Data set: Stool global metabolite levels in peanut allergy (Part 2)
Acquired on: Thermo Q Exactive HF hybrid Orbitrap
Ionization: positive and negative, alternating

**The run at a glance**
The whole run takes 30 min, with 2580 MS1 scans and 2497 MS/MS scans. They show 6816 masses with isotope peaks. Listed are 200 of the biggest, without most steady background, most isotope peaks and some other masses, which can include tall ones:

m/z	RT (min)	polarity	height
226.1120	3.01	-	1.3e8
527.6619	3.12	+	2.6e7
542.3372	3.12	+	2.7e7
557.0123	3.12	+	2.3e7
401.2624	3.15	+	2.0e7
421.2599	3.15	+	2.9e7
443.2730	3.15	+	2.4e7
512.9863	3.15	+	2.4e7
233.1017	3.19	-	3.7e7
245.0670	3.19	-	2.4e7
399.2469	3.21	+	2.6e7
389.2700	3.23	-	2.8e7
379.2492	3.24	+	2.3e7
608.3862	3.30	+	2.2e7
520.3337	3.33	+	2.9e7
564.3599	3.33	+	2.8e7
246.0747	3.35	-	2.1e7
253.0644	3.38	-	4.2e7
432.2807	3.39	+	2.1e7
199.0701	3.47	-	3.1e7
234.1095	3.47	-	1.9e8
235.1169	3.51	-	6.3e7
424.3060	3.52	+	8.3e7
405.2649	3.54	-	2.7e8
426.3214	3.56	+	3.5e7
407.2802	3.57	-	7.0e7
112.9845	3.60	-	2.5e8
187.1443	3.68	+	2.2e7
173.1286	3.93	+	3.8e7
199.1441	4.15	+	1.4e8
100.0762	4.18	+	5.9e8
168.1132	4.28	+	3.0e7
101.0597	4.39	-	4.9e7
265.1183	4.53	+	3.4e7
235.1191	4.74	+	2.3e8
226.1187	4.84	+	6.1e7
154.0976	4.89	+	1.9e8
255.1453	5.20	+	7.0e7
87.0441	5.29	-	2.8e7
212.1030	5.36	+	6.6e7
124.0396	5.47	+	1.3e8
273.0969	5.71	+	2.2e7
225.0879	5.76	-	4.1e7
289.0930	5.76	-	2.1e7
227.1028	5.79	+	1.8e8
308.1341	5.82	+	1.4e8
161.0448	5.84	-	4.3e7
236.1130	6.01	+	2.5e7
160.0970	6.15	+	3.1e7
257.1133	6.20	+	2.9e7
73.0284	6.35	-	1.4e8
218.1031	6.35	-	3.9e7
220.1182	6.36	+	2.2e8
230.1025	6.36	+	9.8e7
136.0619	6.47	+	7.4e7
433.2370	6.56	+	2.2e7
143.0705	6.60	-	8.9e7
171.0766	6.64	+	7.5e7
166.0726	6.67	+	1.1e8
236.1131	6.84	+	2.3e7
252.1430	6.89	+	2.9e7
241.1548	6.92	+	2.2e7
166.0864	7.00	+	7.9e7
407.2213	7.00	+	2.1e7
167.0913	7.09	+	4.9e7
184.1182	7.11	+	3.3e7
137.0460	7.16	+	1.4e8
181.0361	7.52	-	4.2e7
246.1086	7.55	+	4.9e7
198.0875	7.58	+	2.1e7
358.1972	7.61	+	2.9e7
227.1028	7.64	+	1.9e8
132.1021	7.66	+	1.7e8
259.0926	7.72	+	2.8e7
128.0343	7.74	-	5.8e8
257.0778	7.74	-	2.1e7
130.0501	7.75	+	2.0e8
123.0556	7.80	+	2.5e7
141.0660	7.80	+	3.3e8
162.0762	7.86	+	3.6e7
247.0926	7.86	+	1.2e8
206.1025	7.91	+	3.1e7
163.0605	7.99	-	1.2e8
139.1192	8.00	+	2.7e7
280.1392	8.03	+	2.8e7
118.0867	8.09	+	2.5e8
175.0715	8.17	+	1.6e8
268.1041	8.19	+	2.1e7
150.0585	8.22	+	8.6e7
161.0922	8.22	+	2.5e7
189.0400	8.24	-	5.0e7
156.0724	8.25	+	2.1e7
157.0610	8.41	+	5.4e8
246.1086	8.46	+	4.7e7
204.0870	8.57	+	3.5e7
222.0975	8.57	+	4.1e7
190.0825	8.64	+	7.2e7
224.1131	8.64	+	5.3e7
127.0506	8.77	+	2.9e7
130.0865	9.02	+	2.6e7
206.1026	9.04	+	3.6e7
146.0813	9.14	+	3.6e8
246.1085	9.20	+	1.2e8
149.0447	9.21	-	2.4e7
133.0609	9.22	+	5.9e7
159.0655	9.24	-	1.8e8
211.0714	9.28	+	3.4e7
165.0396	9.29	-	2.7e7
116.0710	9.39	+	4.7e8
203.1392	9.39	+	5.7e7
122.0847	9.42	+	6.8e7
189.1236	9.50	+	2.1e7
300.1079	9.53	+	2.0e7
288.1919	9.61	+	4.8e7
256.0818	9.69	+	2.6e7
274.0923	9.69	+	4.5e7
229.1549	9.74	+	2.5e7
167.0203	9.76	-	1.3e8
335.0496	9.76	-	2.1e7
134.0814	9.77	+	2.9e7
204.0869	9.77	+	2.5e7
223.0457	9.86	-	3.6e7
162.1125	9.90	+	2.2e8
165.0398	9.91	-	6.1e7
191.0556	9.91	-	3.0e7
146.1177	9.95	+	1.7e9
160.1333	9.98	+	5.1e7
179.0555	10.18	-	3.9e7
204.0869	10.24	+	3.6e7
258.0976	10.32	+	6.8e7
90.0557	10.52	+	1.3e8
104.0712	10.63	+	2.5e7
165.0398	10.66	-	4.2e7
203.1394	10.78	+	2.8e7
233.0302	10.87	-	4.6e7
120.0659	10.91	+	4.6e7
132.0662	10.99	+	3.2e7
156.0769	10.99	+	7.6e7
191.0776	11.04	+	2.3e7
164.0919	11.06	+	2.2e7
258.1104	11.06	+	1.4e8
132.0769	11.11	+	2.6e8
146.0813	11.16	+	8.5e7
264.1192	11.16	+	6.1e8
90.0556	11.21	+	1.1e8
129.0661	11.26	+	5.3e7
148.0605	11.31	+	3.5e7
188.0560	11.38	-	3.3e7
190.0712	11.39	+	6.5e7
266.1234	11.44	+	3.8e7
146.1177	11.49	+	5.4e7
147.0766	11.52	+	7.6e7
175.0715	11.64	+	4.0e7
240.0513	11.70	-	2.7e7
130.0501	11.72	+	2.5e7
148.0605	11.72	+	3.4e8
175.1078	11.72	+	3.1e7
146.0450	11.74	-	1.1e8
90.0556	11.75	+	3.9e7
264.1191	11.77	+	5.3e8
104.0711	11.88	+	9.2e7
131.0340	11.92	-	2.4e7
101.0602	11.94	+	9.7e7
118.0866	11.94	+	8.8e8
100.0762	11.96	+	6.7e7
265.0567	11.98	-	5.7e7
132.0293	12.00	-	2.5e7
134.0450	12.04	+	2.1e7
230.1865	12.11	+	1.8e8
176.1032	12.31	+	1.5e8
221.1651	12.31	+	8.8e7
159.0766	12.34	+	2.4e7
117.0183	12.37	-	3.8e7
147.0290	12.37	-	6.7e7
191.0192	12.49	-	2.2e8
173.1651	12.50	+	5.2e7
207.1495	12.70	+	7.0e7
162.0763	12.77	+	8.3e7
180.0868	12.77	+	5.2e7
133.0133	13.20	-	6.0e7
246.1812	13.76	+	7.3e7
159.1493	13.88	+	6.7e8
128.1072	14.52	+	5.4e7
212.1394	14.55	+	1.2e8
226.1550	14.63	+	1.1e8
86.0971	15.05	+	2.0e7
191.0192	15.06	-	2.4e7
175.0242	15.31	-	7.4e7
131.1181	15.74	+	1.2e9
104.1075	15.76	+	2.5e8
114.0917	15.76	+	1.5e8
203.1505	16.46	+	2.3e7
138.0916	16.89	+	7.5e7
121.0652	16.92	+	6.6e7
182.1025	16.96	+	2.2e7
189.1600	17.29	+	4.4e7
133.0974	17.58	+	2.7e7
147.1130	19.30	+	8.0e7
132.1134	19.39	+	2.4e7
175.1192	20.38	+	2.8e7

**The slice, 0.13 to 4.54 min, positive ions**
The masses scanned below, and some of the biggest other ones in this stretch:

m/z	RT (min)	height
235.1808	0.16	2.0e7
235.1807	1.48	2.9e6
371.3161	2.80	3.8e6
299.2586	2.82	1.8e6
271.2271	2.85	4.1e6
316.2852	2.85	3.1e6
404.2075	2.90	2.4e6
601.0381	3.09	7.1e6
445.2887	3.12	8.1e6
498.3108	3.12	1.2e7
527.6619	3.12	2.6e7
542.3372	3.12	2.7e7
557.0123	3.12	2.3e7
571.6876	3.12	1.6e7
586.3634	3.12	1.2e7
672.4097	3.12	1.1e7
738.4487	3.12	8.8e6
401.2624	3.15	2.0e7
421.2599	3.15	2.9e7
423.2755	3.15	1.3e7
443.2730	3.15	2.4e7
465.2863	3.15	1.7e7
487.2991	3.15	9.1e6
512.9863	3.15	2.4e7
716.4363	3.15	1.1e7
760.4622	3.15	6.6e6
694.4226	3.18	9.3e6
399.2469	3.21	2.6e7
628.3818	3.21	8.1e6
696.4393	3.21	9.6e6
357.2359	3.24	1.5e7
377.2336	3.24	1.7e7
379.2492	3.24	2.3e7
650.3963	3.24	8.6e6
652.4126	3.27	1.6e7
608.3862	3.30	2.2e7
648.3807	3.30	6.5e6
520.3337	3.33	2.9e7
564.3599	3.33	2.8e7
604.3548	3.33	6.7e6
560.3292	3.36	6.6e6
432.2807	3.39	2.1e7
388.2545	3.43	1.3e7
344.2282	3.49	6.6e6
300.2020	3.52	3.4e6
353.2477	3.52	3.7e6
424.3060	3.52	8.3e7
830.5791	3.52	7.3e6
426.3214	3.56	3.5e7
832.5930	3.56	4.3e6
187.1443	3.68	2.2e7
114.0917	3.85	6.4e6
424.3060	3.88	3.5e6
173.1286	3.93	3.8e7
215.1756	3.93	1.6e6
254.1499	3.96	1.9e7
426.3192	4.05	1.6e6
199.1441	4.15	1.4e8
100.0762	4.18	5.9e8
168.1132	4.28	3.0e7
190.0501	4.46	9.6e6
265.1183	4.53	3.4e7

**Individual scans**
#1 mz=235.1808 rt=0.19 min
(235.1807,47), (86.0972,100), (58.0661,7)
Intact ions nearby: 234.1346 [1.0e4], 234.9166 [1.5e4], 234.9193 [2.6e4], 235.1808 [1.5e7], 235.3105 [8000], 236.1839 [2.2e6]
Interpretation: Likely formula C14H22N2O ([M+H]+, ion C14H23N2O+). (p = 0.99).
Fragment ions: m/z 58.0661 C3H8N+; m/z 86.0972 C5H12N+; m/z 235.1807 C14H23N2O+ precursor

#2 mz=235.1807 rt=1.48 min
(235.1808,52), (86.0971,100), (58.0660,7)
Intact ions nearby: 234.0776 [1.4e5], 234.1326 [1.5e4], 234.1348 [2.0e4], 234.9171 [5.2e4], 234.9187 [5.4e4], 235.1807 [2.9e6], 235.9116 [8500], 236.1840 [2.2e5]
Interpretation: Likely formula C14H22N2O ([M+H]+, ion C14H23N2O+). (p = 0.99).
Fragment ions: m/z 58.0660 C3H8N+; m/z 86.0971 C5H12N+; m/z 235.1808 C14H23N2O+ precursor

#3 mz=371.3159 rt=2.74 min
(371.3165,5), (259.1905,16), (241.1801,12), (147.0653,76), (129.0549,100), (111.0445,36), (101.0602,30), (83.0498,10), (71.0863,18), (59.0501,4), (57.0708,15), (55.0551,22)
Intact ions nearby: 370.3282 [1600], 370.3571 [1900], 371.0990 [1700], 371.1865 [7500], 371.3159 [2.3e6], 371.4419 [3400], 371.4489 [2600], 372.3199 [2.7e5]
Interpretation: [M+H]+, C22H42O4, C(C)C(CCCC)COC(=O)CCCCC(=O)OCC(CC)CCCC, Di(2-ethylhexyl) adipate [level 2] Regioisomers cannot be ruled out by MS2. Compound class: Lipids and lipid-like molecules / Fatty Acyls.
Fragment ions: m/z 55.0551 C4H7+; m/z 57.0708 C4H9+; m/z 59.0501 C3H7O+; m/z 71.0863 C5H11+; m/z 83.0498 C5H7O+; m/z 101.0602 C5H9O2+; m/z 111.0445 C6H7O2+; m/z 129.0549 C6H9O3+; m/z 147.0653 C6H11O4+; m/z 241.1801 C14H25O3+; m/z 259.1905 C14H27O4+; m/z 371.3165 C22H43O4+ precursor

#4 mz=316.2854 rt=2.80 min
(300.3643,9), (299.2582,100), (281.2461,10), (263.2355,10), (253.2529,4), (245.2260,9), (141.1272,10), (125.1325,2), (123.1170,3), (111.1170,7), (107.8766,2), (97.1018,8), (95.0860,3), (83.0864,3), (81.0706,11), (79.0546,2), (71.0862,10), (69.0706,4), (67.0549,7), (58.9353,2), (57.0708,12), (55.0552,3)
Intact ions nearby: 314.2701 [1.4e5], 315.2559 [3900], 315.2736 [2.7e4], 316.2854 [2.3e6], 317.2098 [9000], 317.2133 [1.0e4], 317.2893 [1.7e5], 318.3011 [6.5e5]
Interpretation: Composition C18H38NO3+; not identified further. (p = 1.00).
Fragment ions: m/z 57.0708 C4H9+; m/z 67.0549 C5H7+; m/z 69.0706 C5H9+; m/z 71.0862 C5H11+; m/z 81.0706 C6H9+; m/z 97.1018 C7H13+; m/z 111.1170 C8H15+; m/z 141.1272 C9H17O+; m/z 245.2260 C18H29+; m/z 253.2529 C17H33O+ loss of CH5NO2; m/z 281.2461 C18H33O2+ loss of H2O + NH3; m/z 299.2582 C18H35O3+ loss of NH3

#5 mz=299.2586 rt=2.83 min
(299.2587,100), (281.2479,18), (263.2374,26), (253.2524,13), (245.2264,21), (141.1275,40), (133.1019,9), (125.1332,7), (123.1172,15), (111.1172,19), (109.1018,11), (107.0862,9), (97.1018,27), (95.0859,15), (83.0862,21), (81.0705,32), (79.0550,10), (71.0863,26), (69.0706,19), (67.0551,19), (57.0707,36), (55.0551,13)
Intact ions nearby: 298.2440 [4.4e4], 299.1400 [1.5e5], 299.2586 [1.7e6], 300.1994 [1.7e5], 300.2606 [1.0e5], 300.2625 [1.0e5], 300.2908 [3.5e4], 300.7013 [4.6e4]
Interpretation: Elutes with scan 4, whose fragments include this mass, so it may be a piece broken off in the ion source. Going by this scan only: Composition C18H35O3+; not identified further. (p = 1.00). Likely class: Fatty Acyls.
Fragment ions: m/z 55.0551 C4H7+; m/z 57.0707 C4H9+; m/z 67.0551 C5H7+; m/z 69.0706 C5H9+; m/z 71.0863 C5H11+; m/z 79.0550 C6H7+; m/z 81.0705 C6H9+; m/z 83.0862 C6H11+; m/z 95.0859 C7H11+; m/z 97.1018 C7H13+; m/z 107.0862 C8H11+; m/z 109.1018 C8H13+; m/z 111.1172 C8H15+; m/z 123.1172 C9H15+; m/z 125.1332 C9H17+; m/z 133.1019 C10H13+; m/z 141.1275 C9H17O+; m/z 245.2264 C18H29+ loss of 3 H2O; m/z 253.2524 C17H33O+ loss of CH2O2; m/z 263.2374 C18H31O+ loss of 2 H2O; m/z 281.2479 C18H33O2+ loss of H2O; m/z 299.2587 C18H35O3+ precursor

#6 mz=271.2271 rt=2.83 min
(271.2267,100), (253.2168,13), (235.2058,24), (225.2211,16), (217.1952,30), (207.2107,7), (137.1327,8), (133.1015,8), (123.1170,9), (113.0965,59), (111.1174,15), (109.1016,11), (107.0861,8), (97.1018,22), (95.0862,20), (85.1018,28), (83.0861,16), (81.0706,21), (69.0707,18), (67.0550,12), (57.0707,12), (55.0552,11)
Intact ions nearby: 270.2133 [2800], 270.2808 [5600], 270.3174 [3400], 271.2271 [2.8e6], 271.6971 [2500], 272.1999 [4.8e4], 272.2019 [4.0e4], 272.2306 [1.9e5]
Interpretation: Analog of 12-Hydroxy lauric acid (O=C(O)CCCCCCCCCCCO); mass difference +54.0470, +C4H6. Formula C16H30O3, [M+H]+. The formula is firmer than the structure.
Fragment ions: m/z 55.0552 C4H7+; m/z 57.0707 C4H9+; m/z 67.0550 C5H7+; m/z 69.0707 C5H9+; m/z 81.0706 C6H9+; m/z 83.0861 C6H11+; m/z 85.1018 C6H13+; m/z 95.0862 C7H11+; m/z 97.1018 C7H13+; m/z 107.0861 C8H11+; m/z 109.1016 C8H13+; m/z 111.1174 C8H15+; m/z 113.0965 C7H13O+; m/z 123.1170 C9H15+; m/z 133.1015 C10H13+; m/z 137.1327 C10H17+; m/z 217.1952 C16H25+ loss of 3 H2O; m/z 235.2058 C16H27O+ loss of 2 H2O; m/z 253.2168 C16H29O2+ loss of H2O; m/z 271.2267 C16H31O3+ precursor

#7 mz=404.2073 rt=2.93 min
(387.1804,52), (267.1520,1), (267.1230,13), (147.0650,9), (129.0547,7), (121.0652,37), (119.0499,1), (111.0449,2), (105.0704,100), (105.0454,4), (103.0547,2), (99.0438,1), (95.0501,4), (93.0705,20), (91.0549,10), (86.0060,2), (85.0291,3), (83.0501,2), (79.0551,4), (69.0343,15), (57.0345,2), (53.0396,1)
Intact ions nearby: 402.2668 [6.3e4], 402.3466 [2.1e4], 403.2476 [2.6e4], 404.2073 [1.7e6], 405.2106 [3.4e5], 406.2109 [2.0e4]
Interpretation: Likely formula C22H26O6 ([M+NH4]+, ion C22H30NO6+). (p = 0.98).
Fragment ions: m/z 69.0343 C4H5O+; m/z 79.0551 C6H7+; m/z 91.0549 C7H7+; m/z 93.0705 C7H9+; m/z 95.0501 C6H7O+; m/z 105.0704 C8H9+; m/z 121.0652 C8H9O+; m/z 129.0547 C6H9O3+; m/z 147.0650 C6H11O4+; m/z 267.1230 C14H19O5+; m/z 387.1804 C22H27O6+ loss of NH3
Ranked candidates for C22H26O6 [M+NH4]+: Cc1ccc(C2OC3COC(c4ccc(C)cc4)OC3C(C(O)CO)O2)cc1 (47%); Cc1cccc(C2OC3COC(c4cccc(C)c4)OC3C(C(O)CO)O2)c1 (6%); Cc1ccccc1C1OC2COC(c3ccccc3C)OC2C(C(O)CO)O1 (5%); Cc1ccc(C2OCC(C3OC(c4ccc(C)cc4)OC3C(O)CO)O2)cc1 (4%); not listed (38%)

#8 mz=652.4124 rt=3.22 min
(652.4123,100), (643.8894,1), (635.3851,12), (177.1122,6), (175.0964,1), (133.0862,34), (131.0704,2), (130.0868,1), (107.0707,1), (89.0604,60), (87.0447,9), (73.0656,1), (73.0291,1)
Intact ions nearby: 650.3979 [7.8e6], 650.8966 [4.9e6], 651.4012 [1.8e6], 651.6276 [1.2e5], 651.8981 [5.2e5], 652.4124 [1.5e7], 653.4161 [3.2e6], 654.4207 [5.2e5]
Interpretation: C28H58O15, [M+NH4]+: HO-PEG14-OH or an isomer (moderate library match). OCCOCCOCCOCCOCCOCCOCCOCCOCCOCCOCCOCCOCCOCCO.
Fragment ions: m/z 73.0656 C4H9O+; m/z 87.0447 C4H7O2+; m/z 89.0604 C4H9O2+; m/z 131.0704 C6H11O3+; m/z 133.0862 C6H13O3+; m/z 175.0964 C8H15O4+; m/z 177.1122 C8H17O4+; m/z 635.3851 C28H59O15+ loss of NH3; m/z 652.4123 C28H62NO15+ precursor

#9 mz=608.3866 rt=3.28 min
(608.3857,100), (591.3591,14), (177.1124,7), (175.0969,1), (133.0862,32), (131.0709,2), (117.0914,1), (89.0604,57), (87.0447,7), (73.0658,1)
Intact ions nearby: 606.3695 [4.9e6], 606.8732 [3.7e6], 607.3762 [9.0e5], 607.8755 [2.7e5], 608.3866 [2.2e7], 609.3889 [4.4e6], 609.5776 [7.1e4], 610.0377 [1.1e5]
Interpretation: Formula C26H54O14, ion [M+NH4]+. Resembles HO-PEG13-OH (OCCOCCOCCOCCOCCOCCOCCOCCOCCOCCOCCOCCOCCO) but not peak for peak; possibly an isomer.
Fragment ions: m/z 73.0658 C4H9O+; m/z 87.0447 C4H7O2+; m/z 89.0604 C4H9O2+; m/z 117.0914 C6H13O2+; m/z 133.0862 C6H13O3+; m/z 177.1124 C8H17O4+; m/z 608.3857 C26H58NO14+ precursor

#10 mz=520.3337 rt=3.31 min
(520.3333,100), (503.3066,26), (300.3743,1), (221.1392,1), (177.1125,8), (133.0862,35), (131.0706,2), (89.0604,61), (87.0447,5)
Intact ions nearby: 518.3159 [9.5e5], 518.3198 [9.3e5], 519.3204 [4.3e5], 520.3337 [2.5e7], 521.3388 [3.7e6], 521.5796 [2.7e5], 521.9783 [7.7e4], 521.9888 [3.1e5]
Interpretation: Level 2: undecaethylene glycol | C22H46O12 | [M+NH4]+ | OCCOCCOCCOCCOCCOCCOCCOCCOCCOCCOCCO. Belongs to Organooxygen compounds.
Fragment ions: m/z 87.0447 C4H7O2+; m/z 89.0604 C4H9O2+; m/z 131.0706 C6H11O3+; m/z 133.0862 C6H13O3+; m/z 177.1125 C8H17O4+; m/z 221.1392 C10H21O5+; m/z 503.3066 C22H47O12+ loss of NH3; m/z 520.3333 C22H50NO12+ precursor

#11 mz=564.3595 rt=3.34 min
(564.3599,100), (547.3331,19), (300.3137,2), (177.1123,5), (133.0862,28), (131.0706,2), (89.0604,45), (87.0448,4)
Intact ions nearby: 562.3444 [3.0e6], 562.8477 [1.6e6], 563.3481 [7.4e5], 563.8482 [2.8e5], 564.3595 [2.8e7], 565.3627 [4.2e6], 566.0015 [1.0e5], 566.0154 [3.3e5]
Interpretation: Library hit: dodecaethylene glycol; C24H50O13; [M+NH4]+; OCCOCCOCCOCCOCCOCCOCCOCCOCCOCCOCCOCCO. Regioisomers cannot be ruled out by MS2. Class: Organic oxygen compounds / Organooxygen compounds.
Fragment ions: m/z 87.0448 C4H7O2+; m/z 89.0604 C4H9O2+; m/z 131.0706 C6H11O3+; m/z 133.0862 C6H13O3+; m/z 177.1123 C8H17O4+; m/z 547.3331 C24H51O13+ loss of NH3; m/z 564.3599 C24H54NO13+ precursor

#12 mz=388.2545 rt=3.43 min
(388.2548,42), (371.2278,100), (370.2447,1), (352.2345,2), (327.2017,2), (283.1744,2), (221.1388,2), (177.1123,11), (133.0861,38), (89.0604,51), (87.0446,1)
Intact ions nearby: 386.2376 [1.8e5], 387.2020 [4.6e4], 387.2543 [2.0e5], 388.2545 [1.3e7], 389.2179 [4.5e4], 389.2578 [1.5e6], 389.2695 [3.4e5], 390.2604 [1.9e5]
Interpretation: Octaethylene glycol, OCCOCCOCCOCCOCCOCCOCCOCCO; C16H34O9, [M+NH4]+. No standard was run. (p = 0.92). Likely class: Organooxygen compounds.
Fragment ions: m/z 89.0604 C4H9O2+; m/z 133.0861 C6H13O3+; m/z 177.1123 C8H17O4+; m/z 371.2278 C16H35O9+ loss of NH3; m/z 388.2548 C16H38NO9+ precursor
Ranked candidates for C16H34O9 [M+NH4]+: Octaethylene glycol, OCCOCCOCCOCCOCCOCCOCCOCCO (92%); not listed (8%)

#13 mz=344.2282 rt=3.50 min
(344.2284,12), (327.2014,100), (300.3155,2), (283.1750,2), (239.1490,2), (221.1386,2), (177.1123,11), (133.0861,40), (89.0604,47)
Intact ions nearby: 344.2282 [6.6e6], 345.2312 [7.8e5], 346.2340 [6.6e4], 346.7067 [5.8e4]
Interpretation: heptaethylene glycol, OCCOCCOCCOCCOCCOCCOCCO; C14H30O8, [M+NH4]+. No standard was run. (p = 0.94). Likely class: Organooxygen compounds.
Fragment ions: m/z 89.0604 C4H9O2+; m/z 133.0861 C6H13O3+; m/z 177.1123 C8H17O4+; m/z 327.2014 C14H31O8+ loss of NH3; m/z 344.2284 C14H34NO8+ precursor
Ranked candidates for C14H30O8 [M+NH4]+: heptaethylene glycol, OCCOCCOCCOCCOCCOCCOCCO (94%); not listed (6%)

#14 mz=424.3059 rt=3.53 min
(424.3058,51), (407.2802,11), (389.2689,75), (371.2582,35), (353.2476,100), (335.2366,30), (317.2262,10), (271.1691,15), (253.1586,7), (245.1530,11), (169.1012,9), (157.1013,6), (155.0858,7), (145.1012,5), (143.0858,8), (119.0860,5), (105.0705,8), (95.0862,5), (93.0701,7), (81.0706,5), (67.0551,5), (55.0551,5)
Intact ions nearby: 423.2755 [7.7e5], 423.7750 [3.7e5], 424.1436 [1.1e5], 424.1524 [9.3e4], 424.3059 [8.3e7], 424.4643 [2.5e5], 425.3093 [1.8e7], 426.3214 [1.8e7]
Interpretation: Composition C24H42NO5+; not identified further. (p = 1.00). Likely class: Steroids and steroid derivatives.
Fragment ions: m/z 55.0551 C4H7+; m/z 67.0551 C5H7+; m/z 81.0706 C6H9+; m/z 93.0701 C7H9+; m/z 95.0862 C7H11+; m/z 105.0705 C8H9+; m/z 119.0860 C9H11+; m/z 143.0858 C11H11+; m/z 145.1012 C11H13+; m/z 155.0858 C12H11+; m/z 157.1013 C12H13+; m/z 169.1012 C13H13+; m/z 335.2366 C24H31O+; m/z 353.2476 C24H33O2+; m/z 371.2582 C24H35O3+ loss of 2 H2O + NH3; m/z 389.2689 C24H37O4+ loss of H2O + NH3; m/z 407.2802 C24H39O5+ loss of NH3; m/z 424.3058 C24H42NO5+ precursor

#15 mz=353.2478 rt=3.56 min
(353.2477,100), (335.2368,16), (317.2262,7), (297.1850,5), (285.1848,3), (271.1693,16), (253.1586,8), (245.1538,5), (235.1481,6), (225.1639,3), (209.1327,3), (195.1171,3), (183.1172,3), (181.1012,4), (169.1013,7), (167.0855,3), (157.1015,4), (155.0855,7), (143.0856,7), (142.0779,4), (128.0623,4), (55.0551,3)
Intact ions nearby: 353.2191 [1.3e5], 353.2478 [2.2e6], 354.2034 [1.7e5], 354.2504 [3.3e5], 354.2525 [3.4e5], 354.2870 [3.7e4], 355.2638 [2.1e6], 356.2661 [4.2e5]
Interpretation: Appears at about the same time as scan 14, whose fragments include this mass, so it may be a piece formed before the scan. Going by this scan only: Tentative composition C24H33O2+. The call may need more than this one scan. (p = 0.77).
Fragment ions: m/z 55.0551 C4H7+; m/z 128.0623 C10H8+•; m/z 142.0779 C11H10+•; m/z 143.0856 C11H11+; m/z 155.0855 C12H11+; m/z 157.1015 C12H13+; m/z 167.0855 C13H11+; m/z 169.1013 C13H13+; m/z 181.1012 C14H13+; m/z 183.1172 C14H15+; m/z 195.1171 C15H15+; m/z 209.1327 C16H17+; m/z 225.1639 C17H21+; m/z 235.1481 C18H19+; m/z 245.1538 C16H21O2+; m/z 253.1586 C18H21O+; m/z 271.1693 C18H23O2+ loss of C6H10; m/z 285.1848 C19H25O2+ loss of C5H8; m/z 297.1850 C20H25O2+ loss of C4H8; m/z 317.2262 C24H29+ loss of 2 H2O; m/z 335.2368 C24H31O+ loss of H2O; m/z 353.2477 C24H33O2+ precursor

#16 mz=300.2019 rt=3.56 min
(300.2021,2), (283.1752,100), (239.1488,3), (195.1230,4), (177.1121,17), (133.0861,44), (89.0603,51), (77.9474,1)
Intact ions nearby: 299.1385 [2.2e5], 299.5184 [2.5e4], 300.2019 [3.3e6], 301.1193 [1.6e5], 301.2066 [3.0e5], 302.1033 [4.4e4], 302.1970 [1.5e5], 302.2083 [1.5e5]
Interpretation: Hexaethylene glycol, OCCOCCOCCOCCOCCOCCO; C12H26O7, [M+NH4]+. No standard was run. (p = 0.94). Likely class: Organooxygen compounds.
Fragment ions: m/z 89.0603 C4H9O2+; m/z 133.0861 C6H13O3+; m/z 195.1230 C8H19O5+; m/z 283.1752 C12H27O7+ loss of NH3; m/z 300.2021 C12H30NO7+ precursor
Ranked candidates for C12H26O7 [M+NH4]+: Hexaethylene glycol, OCCOCCOCCOCCOCCOCCO (94%); not listed (6%)

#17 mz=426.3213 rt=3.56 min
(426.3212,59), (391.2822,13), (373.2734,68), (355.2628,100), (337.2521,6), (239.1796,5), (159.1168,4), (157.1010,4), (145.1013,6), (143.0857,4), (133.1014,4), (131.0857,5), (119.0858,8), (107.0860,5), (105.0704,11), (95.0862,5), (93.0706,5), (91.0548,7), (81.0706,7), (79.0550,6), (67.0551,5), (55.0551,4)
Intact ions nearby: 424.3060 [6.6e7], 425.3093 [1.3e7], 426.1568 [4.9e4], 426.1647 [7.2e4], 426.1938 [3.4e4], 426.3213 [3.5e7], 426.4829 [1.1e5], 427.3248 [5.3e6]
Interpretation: Putatively cholic acid (C24H40O5, [M+NH4]+): CC(CCC(=O)O)C1CCC2C3C(O)CC4CC(O)CCC4(C)C3CC(O)C12C Isomers are not excluded. Belongs to Lipids and lipid-like molecules / Steroids and steroid derivatives.
Fragment ions: m/z 55.0551 C4H7+; m/z 67.0551 C5H7+; m/z 79.0550 C6H7+; m/z 81.0706 C6H9+; m/z 91.0548 C7H7+; m/z 93.0706 C7H9+; m/z 95.0862 C7H11+; m/z 105.0704 C8H9+; m/z 107.0860 C8H11+; m/z 119.0858 C9H11+; m/z 131.0857 C10H11+; m/z 133.1014 C10H13+; m/z 143.0857 C11H11+; m/z 145.1013 C11H13+; m/z 157.1010 C12H13+; m/z 159.1168 C12H15+; m/z 337.2521 C24H33O+; m/z 355.2628 C24H35O2+; m/z 373.2734 C24H37O3+ loss of 2 H2O + NH3; m/z 426.3212 C24H44NO5+ precursor

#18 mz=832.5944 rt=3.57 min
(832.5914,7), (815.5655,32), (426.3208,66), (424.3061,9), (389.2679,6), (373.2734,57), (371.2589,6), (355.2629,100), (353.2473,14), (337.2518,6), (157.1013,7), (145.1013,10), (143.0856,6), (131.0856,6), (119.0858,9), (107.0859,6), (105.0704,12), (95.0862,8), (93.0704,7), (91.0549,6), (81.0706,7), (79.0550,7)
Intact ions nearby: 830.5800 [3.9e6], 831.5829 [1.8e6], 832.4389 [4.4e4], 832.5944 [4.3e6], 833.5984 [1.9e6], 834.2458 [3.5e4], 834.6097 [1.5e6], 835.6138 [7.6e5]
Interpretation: Tentative composition C48H82NO10+. (p = 0.82). Likely class: Steroids and steroid derivatives.
Fragment ions: m/z 79.0550 C6H7+; m/z 81.0706 C6H9+; m/z 91.0549 C7H7+; m/z 93.0704 C7H9+; m/z 95.0862 C7H11+; m/z 105.0704 C8H9+; m/z 107.0859 C8H11+; m/z 119.0858 C9H11+; m/z 131.0856 C10H11+; m/z 143.0856 C11H11+; m/z 145.1013 C11H13+; m/z 157.1013 C12H13+; m/z 337.2518 C24H33O+; m/z 353.2473 C24H33O2+; m/z 355.2629 C24H35O2+; m/z 371.2589 C24H35O3+; m/z 373.2734 C24H37O3+; m/z 389.2679 C24H37O4+; m/z 424.3061 C24H42NO5+; m/z 426.3208 C24H44NO5+; m/z 815.5655 C48H79O10+ loss of NH3; m/z 832.5914 C48H82NO10+ precursor

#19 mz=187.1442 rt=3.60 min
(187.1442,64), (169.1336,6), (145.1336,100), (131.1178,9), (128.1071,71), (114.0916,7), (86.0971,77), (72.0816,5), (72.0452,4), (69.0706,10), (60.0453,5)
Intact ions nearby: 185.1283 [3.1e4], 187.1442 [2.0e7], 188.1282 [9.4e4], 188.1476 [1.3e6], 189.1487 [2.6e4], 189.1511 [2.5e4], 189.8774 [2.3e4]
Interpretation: Level 2: N-(5-acetamidopentyl)acetamide | C9H18N2O2 | [M+H]+ | CC(=O)NCCCCCNC(C)=O No standard was run, so an isomer is possible. Compound class: Organic acids and derivatives > Carboxylic acids and derivatives.
Fragment ions: m/z 60.0453 C2H6NO+; m/z 69.0706 C5H9+; m/z 72.0452 C3H6NO+; m/z 72.0816 C4H10N+; m/z 86.0971 C5H12N+; m/z 114.0916 C6H12NO+ loss of C3H7NO; m/z 128.1071 C7H14NO+ loss of C2H5NO; m/z 131.1178 C6H15N2O+ loss of C3H4O; m/z 145.1336 C7H17N2O+ loss of C2H2O; m/z 169.1336 C9H17N2O+ loss of H2O; m/z 187.1442 C9H19N2O2+ precursor

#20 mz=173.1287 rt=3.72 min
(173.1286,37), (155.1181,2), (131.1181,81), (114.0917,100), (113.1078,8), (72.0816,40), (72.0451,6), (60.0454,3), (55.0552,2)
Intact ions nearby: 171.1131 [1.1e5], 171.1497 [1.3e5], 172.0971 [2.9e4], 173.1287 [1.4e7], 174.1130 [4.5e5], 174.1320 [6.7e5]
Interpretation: Level 2: N-(4-acetamidobutyl)acetamide | C8H16N2O2 | [M+H]+ | CC(=O)NCCCCNC(C)=O Regioisomers cannot be ruled out by MS2. Compound class: Organic acids and derivatives / Carboxylic acids and derivatives.
Fragment ions: m/z 72.0451 C3H6NO+; m/z 72.0816 C4H10N+; m/z 113.1078 C6H13N2+ loss of C2H4O2; m/z 114.0917 C6H12NO+ loss of C2H5NO; m/z 131.1181 C6H15N2O+ loss of C2H2O; m/z 155.1181 C8H15N2O+ loss of H2O; m/z 173.1286 C8H17N2O2+ precursor

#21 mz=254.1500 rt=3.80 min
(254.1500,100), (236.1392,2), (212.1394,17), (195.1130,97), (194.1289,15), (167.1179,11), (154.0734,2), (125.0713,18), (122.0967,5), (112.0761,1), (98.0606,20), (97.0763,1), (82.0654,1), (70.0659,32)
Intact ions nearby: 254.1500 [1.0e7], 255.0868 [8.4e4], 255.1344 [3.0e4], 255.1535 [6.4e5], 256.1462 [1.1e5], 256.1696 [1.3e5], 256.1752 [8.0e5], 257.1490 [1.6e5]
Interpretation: Likely formula C12H19N3O3 ([M+H]+, ion C12H20N3O3+). (p = 0.96). Likely class: Carboxylic acids and derivatives.
Fragment ions: m/z 70.0659 C4H8N+; m/z 98.0606 C5H8NO+; m/z 122.0967 C8H12N+; m/z 125.0713 C6H9N2O+; m/z 167.1179 C9H15N2O+ loss of C3H5NO2; m/z 194.1289 C10H16N3O+ loss of C2H4O2; m/z 195.1130 C10H15N2O2+ loss of C2H5NO; m/z 212.1394 C10H18N3O2+ loss of C2H2O; m/z 254.1500 C12H20N3O3+ precursor
Ranked candidates for C12H19N3O3 [M+H]+: CC(=O)NCCCC1NC(=O)C2CCCN2C1=O (in silico) (22%); not listed (78%)

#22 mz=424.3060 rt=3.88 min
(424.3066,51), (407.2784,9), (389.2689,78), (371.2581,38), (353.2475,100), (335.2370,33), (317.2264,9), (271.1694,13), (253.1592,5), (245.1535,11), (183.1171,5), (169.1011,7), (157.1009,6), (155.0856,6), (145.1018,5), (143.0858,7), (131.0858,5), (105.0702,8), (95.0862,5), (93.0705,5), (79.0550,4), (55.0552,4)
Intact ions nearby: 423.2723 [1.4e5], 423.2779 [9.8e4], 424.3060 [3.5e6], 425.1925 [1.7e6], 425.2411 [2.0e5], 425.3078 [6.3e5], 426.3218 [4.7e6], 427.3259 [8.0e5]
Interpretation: [M+NH4]+ of C24H38O5; best candidate, uncertain: 3-alpha-7-beta-12-keto, CC(CCC(=O)O)C1CCC2C3C(O)CC4CC(O)CCC4(C)C3CC(=O)C12C. (p = 0.52). Likely class: Steroids and steroid derivatives.
Fragment ions: m/z 55.0552 C4H7+; m/z 79.0550 C6H7+; m/z 93.0705 C7H9+; m/z 95.0862 C7H11+; m/z 105.0702 C8H9+; m/z 131.0858 C10H11+; m/z 143.0858 C11H11+; m/z 145.1018 C11H13+; m/z 155.0856 C12H11+; m/z 157.1009 C12H13+; m/z 169.1011 C13H13+; m/z 183.1171 C14H15+; m/z 335.2370 C24H31O+; m/z 353.2475 C24H33O2+; m/z 371.2581 C24H35O3+ loss of 2 H2O + NH3; m/z 389.2689 C24H37O4+ loss of H2O + NH3; m/z 407.2784 C24H39O5+ loss of NH3; m/z 424.3066 C24H42NO5+ precursor
Ranked candidates for C24H38O5 [M+NH4]+: 3-alpha-7-beta-12-keto, CC(CCC(=O)O)C1CCC2C3C(O)CC4CC(O)CCC4(C)C3CC(=O)C12C (52%); CC(CCC(=O)O)C1CCC2C3CC(O)C4CC(O)CCC4(C)C3CC(=O)C12C (4%); not listed (44%)

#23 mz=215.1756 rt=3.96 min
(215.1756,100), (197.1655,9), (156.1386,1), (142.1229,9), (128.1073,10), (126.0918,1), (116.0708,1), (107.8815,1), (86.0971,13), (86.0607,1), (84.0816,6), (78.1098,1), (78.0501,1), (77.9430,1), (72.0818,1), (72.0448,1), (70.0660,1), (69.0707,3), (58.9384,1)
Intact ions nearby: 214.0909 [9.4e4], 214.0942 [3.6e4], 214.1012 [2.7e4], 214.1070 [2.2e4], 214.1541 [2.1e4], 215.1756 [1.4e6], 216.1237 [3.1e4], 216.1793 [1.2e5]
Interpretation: Likely formula C11H22N2O2 ([M+H]+, ion C11H23N2O2+). (p = 0.93). Likely class: Carboxylic acids and derivatives.
Fragment ions: m/z 69.0707 C5H9+; m/z 70.0660 C4H8N+; m/z 72.0448 C3H6NO+; m/z 72.0818 C4H10N+; m/z 84.0816 C5H10N+; m/z 86.0607 C4H8NO+; m/z 86.0971 C5H12N+; m/z 116.0708 C5H10NO2+ loss of C6H13N; m/z 126.0918 C7H12NO+ loss of C4H11NO; m/z 128.1073 C7H14NO+ loss of C4H9NO; m/z 142.1229 C8H16NO+ loss of C3H7NO; m/z 156.1386 C9H18NO+ loss of C2H5NO; m/z 197.1655 C11H21N2O+ loss of H2O; m/z 215.1756 C11H23N2O2+ precursor
Ranked candidates for C11H22N2O2 [M+H]+: CCCC(=O)NCCCCCNC(C)=O (in silico) (9%); CC(=O)NCCCCCNC(C)C(C)=O (in silico) (3%); not listed (88%)

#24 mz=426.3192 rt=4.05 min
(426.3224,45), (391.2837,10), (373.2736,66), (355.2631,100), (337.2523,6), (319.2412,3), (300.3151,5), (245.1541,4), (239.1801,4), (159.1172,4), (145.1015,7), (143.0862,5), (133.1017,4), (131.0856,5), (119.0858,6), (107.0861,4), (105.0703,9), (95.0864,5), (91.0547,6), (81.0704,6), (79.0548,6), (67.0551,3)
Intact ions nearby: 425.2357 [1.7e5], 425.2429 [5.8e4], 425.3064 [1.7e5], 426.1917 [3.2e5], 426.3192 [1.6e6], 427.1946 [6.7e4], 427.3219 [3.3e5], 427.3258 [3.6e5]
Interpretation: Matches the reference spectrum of cholic acid. Formula C24H40O5, ion [M+NH4]+, structure C1CC2C3C(O)CC4CC(O)CCC4(C)C3CC(O)C2(C)C1C(C)CCC(=O)O. Class: Lipids and lipid-like molecules > Steroids and steroid derivatives.
Fragment ions: m/z 67.0551 C5H7+; m/z 79.0548 C6H7+; m/z 81.0704 C6H9+; m/z 91.0547 C7H7+; m/z 95.0864 C7H11+; m/z 105.0703 C8H9+; m/z 107.0861 C8H11+; m/z 119.0858 C9H11+; m/z 131.0856 C10H11+; m/z 133.1017 C10H13+; m/z 143.0862 C11H11+; m/z 145.1015 C11H13+; m/z 159.1172 C12H15+; m/z 337.2523 C24H33O+; m/z 355.2631 C24H35O2+; m/z 373.2736 C24H37O3+ loss of 2 H2O + NH3; m/z 426.3224 C24H44NO5+ precursor

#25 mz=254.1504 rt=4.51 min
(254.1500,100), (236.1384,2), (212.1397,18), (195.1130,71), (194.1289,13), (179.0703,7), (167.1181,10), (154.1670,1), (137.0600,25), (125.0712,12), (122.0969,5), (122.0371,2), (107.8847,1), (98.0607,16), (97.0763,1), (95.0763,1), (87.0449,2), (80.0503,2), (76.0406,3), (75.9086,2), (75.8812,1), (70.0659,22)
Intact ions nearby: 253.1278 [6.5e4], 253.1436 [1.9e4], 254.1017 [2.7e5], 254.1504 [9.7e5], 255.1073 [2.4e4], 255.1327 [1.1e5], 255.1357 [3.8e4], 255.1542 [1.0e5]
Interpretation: Likely formula C12H19N3O3 ([M+H]+, ion C12H20N3O3+). (p = 0.93). Likely class: Carboxylic acids and derivatives.
Fragment ions: m/z 70.0659 C4H8N+; m/z 98.0607 C5H8NO+; m/z 122.0969 C8H12N+; m/z 125.0712 C6H9N2O+; m/z 137.0600 C8H9O2+; m/z 167.1181 C9H15N2O+ loss of C3H5NO2; m/z 179.0703 C10H11O3+ loss of C2H9N3; m/z 194.1289 C10H16N3O+ loss of C2H4O2; m/z 195.1130 C10H15N2O2+ loss of C2H5NO; m/z 212.1397 C10H18N3O2+ loss of C2H2O; m/z 254.1500 C12H20N3O3+ precursor
Ranked candidates for C12H19N3O3 [M+H]+: CC(=O)NCCCC1NC(=O)C2CCCN2C1=O (in silico) (22%); not listed (78%)

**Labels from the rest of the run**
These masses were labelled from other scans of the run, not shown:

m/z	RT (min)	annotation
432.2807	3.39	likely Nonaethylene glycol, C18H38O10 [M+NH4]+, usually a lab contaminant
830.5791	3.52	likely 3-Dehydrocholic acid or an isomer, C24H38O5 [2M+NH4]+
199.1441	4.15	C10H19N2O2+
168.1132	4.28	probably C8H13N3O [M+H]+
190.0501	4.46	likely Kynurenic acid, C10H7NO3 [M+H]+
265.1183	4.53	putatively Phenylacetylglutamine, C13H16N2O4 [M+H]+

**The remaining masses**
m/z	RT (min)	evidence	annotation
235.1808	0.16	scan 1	probably C14H22N2O [M+H]+
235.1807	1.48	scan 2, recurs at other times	probably C14H22N2O [M+H]+ (perhaps background, or a peak's tail)
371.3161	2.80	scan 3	putatively Di(2-ethylhexyl) adipate, C22H42O4 [M+H]+, usually a lab contaminant
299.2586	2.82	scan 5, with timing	C18H35O3+, probably an in-source fragment of the molecule that gives 316.2852 (C18H38NO3+)
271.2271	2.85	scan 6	probably C16H30O3 [M+H]+
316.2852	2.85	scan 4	C18H38NO3+
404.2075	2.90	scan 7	probably C22H26O6 [M+NH4]+
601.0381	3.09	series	likely an ethoxylated polymer, in a series with steps of C2H4O
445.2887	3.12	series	likely an ethoxylated polymer, in a series with steps of C2H4O
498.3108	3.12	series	likely an ethoxylated polymer, in a series with steps of C2H4O
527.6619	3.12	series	likely an ethoxylated polymer, in a series with steps of C2H4O
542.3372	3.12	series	likely an ethoxylated polymer, in a series with steps of C2H4O
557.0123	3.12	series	likely an ethoxylated polymer, in a series with steps of C2H4O
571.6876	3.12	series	likely an ethoxylated polymer, in a series with steps of C2H4O
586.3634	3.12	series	likely an ethoxylated polymer, in a series with steps of C2H4O
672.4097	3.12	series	likely an ethoxylated polymer, in a series with steps of C2H4O
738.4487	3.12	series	likely an ethoxylated polymer, in a series with steps of C2H4O
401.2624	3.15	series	likely an ethoxylated polymer, in a series with steps of C2H4O
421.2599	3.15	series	likely an ethoxylated polymer, in a series with steps of C2H4O
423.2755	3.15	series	likely an ethoxylated polymer, in a series with steps of C2H4O
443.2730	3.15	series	likely an ethoxylated polymer, in a series with steps of C2H4O
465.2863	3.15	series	likely an ethoxylated polymer, in a series with steps of C2H4O
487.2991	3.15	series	likely an ethoxylated polymer, in a series with steps of C2H4O
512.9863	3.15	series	likely an ethoxylated polymer, in a series with steps of C2H4O
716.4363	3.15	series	likely an ethoxylated polymer, in a series with steps of C2H4O
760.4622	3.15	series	likely an ethoxylated polymer, in a series with steps of C2H4O
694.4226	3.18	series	likely an ethoxylated polymer, in a series with steps of C2H4O
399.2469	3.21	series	likely an ethoxylated polymer, in a series with steps of C2H4O
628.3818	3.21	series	likely an ethoxylated polymer, in a series with steps of C2H4O
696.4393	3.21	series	likely an ethoxylated polymer, in a series with steps of C2H4O
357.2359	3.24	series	likely an ethoxylated polymer, in a series with steps of C2H4O
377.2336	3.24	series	likely an ethoxylated polymer, in a series with steps of C2H4O
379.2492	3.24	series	likely an ethoxylated polymer, in a series with steps of C2H4O
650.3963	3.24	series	likely an ethoxylated polymer, in a series with steps of C2H4O
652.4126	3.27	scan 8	tentatively HO-PEG14-OH or an isomer, C28H58O15 [M+NH4]+, usually a lab contaminant
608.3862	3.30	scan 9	tentatively HO-PEG13-OH or an isomer, C26H54O14 [M+NH4]+, usually a lab contaminant
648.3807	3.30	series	likely an ethoxylated polymer, in a series with steps of C2H4O
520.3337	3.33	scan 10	putatively undecaethylene glycol, C22H46O12 [M+NH4]+, usually a lab contaminant
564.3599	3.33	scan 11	putatively dodecaethylene glycol, C24H50O13 [M+NH4]+, usually a lab contaminant
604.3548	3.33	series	likely an ethoxylated polymer, in a series with steps of C2H4O
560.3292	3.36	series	likely an ethoxylated polymer, in a series with steps of C2H4O
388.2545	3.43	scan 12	Octaethylene glycol, C16H34O9 [M+NH4]+, usually a lab contaminant
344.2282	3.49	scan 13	heptaethylene glycol, C14H30O8 [M+NH4]+, usually a lab contaminant
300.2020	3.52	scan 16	Hexaethylene glycol, C12H26O7 [M+NH4]+, usually a lab contaminant
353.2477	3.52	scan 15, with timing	C24H33O2+, probably an in-source fragment of the molecule that gives 832.5930 (tentatively C48H82NO10+)
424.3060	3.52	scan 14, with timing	probably [M+NH4]+ of the molecule that gives 830.5791 (likely 3-Dehydrocholic acid or an isomer)
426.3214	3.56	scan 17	putatively cholic acid, C24H40O5 [M+NH4]+
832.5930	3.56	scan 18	tentatively C48H82NO10+
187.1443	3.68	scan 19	putatively N-(5-acetamidopentyl)acetamide, C9H18N2O2 [M+H]+
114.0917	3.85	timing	probably an in-source fragment of the molecule that gives 173.1286 (putatively N-(4-acetamidobutyl)acetamide)
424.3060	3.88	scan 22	tentatively 3-alpha-7-beta-12-keto, C24H38O5 [M+NH4]+
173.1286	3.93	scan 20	putatively N-(4-acetamidobutyl)acetamide, C8H16N2O2 [M+H]+
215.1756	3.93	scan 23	probably C11H22N2O2 [M+H]+
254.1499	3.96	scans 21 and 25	probably C12H19N3O3 [M+H]+
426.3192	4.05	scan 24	putatively cholic acid, C24H40O5 [M+NH4]+
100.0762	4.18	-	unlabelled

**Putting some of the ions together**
- At 3.52 min, 2 masses probably come from one molecule, likely 3-Dehydrocholic acid or an isomer (C24H38O5): 830.5791 [2M+NH4]+ and 424.3060 [M+NH4]+.
- At 3.93 min, 2 masses probably come from one molecule, putatively N-(4-acetamidobutyl)acetamide (C8H16N2O2): 173.1286 [M+H]+ and 114.0917 fragment.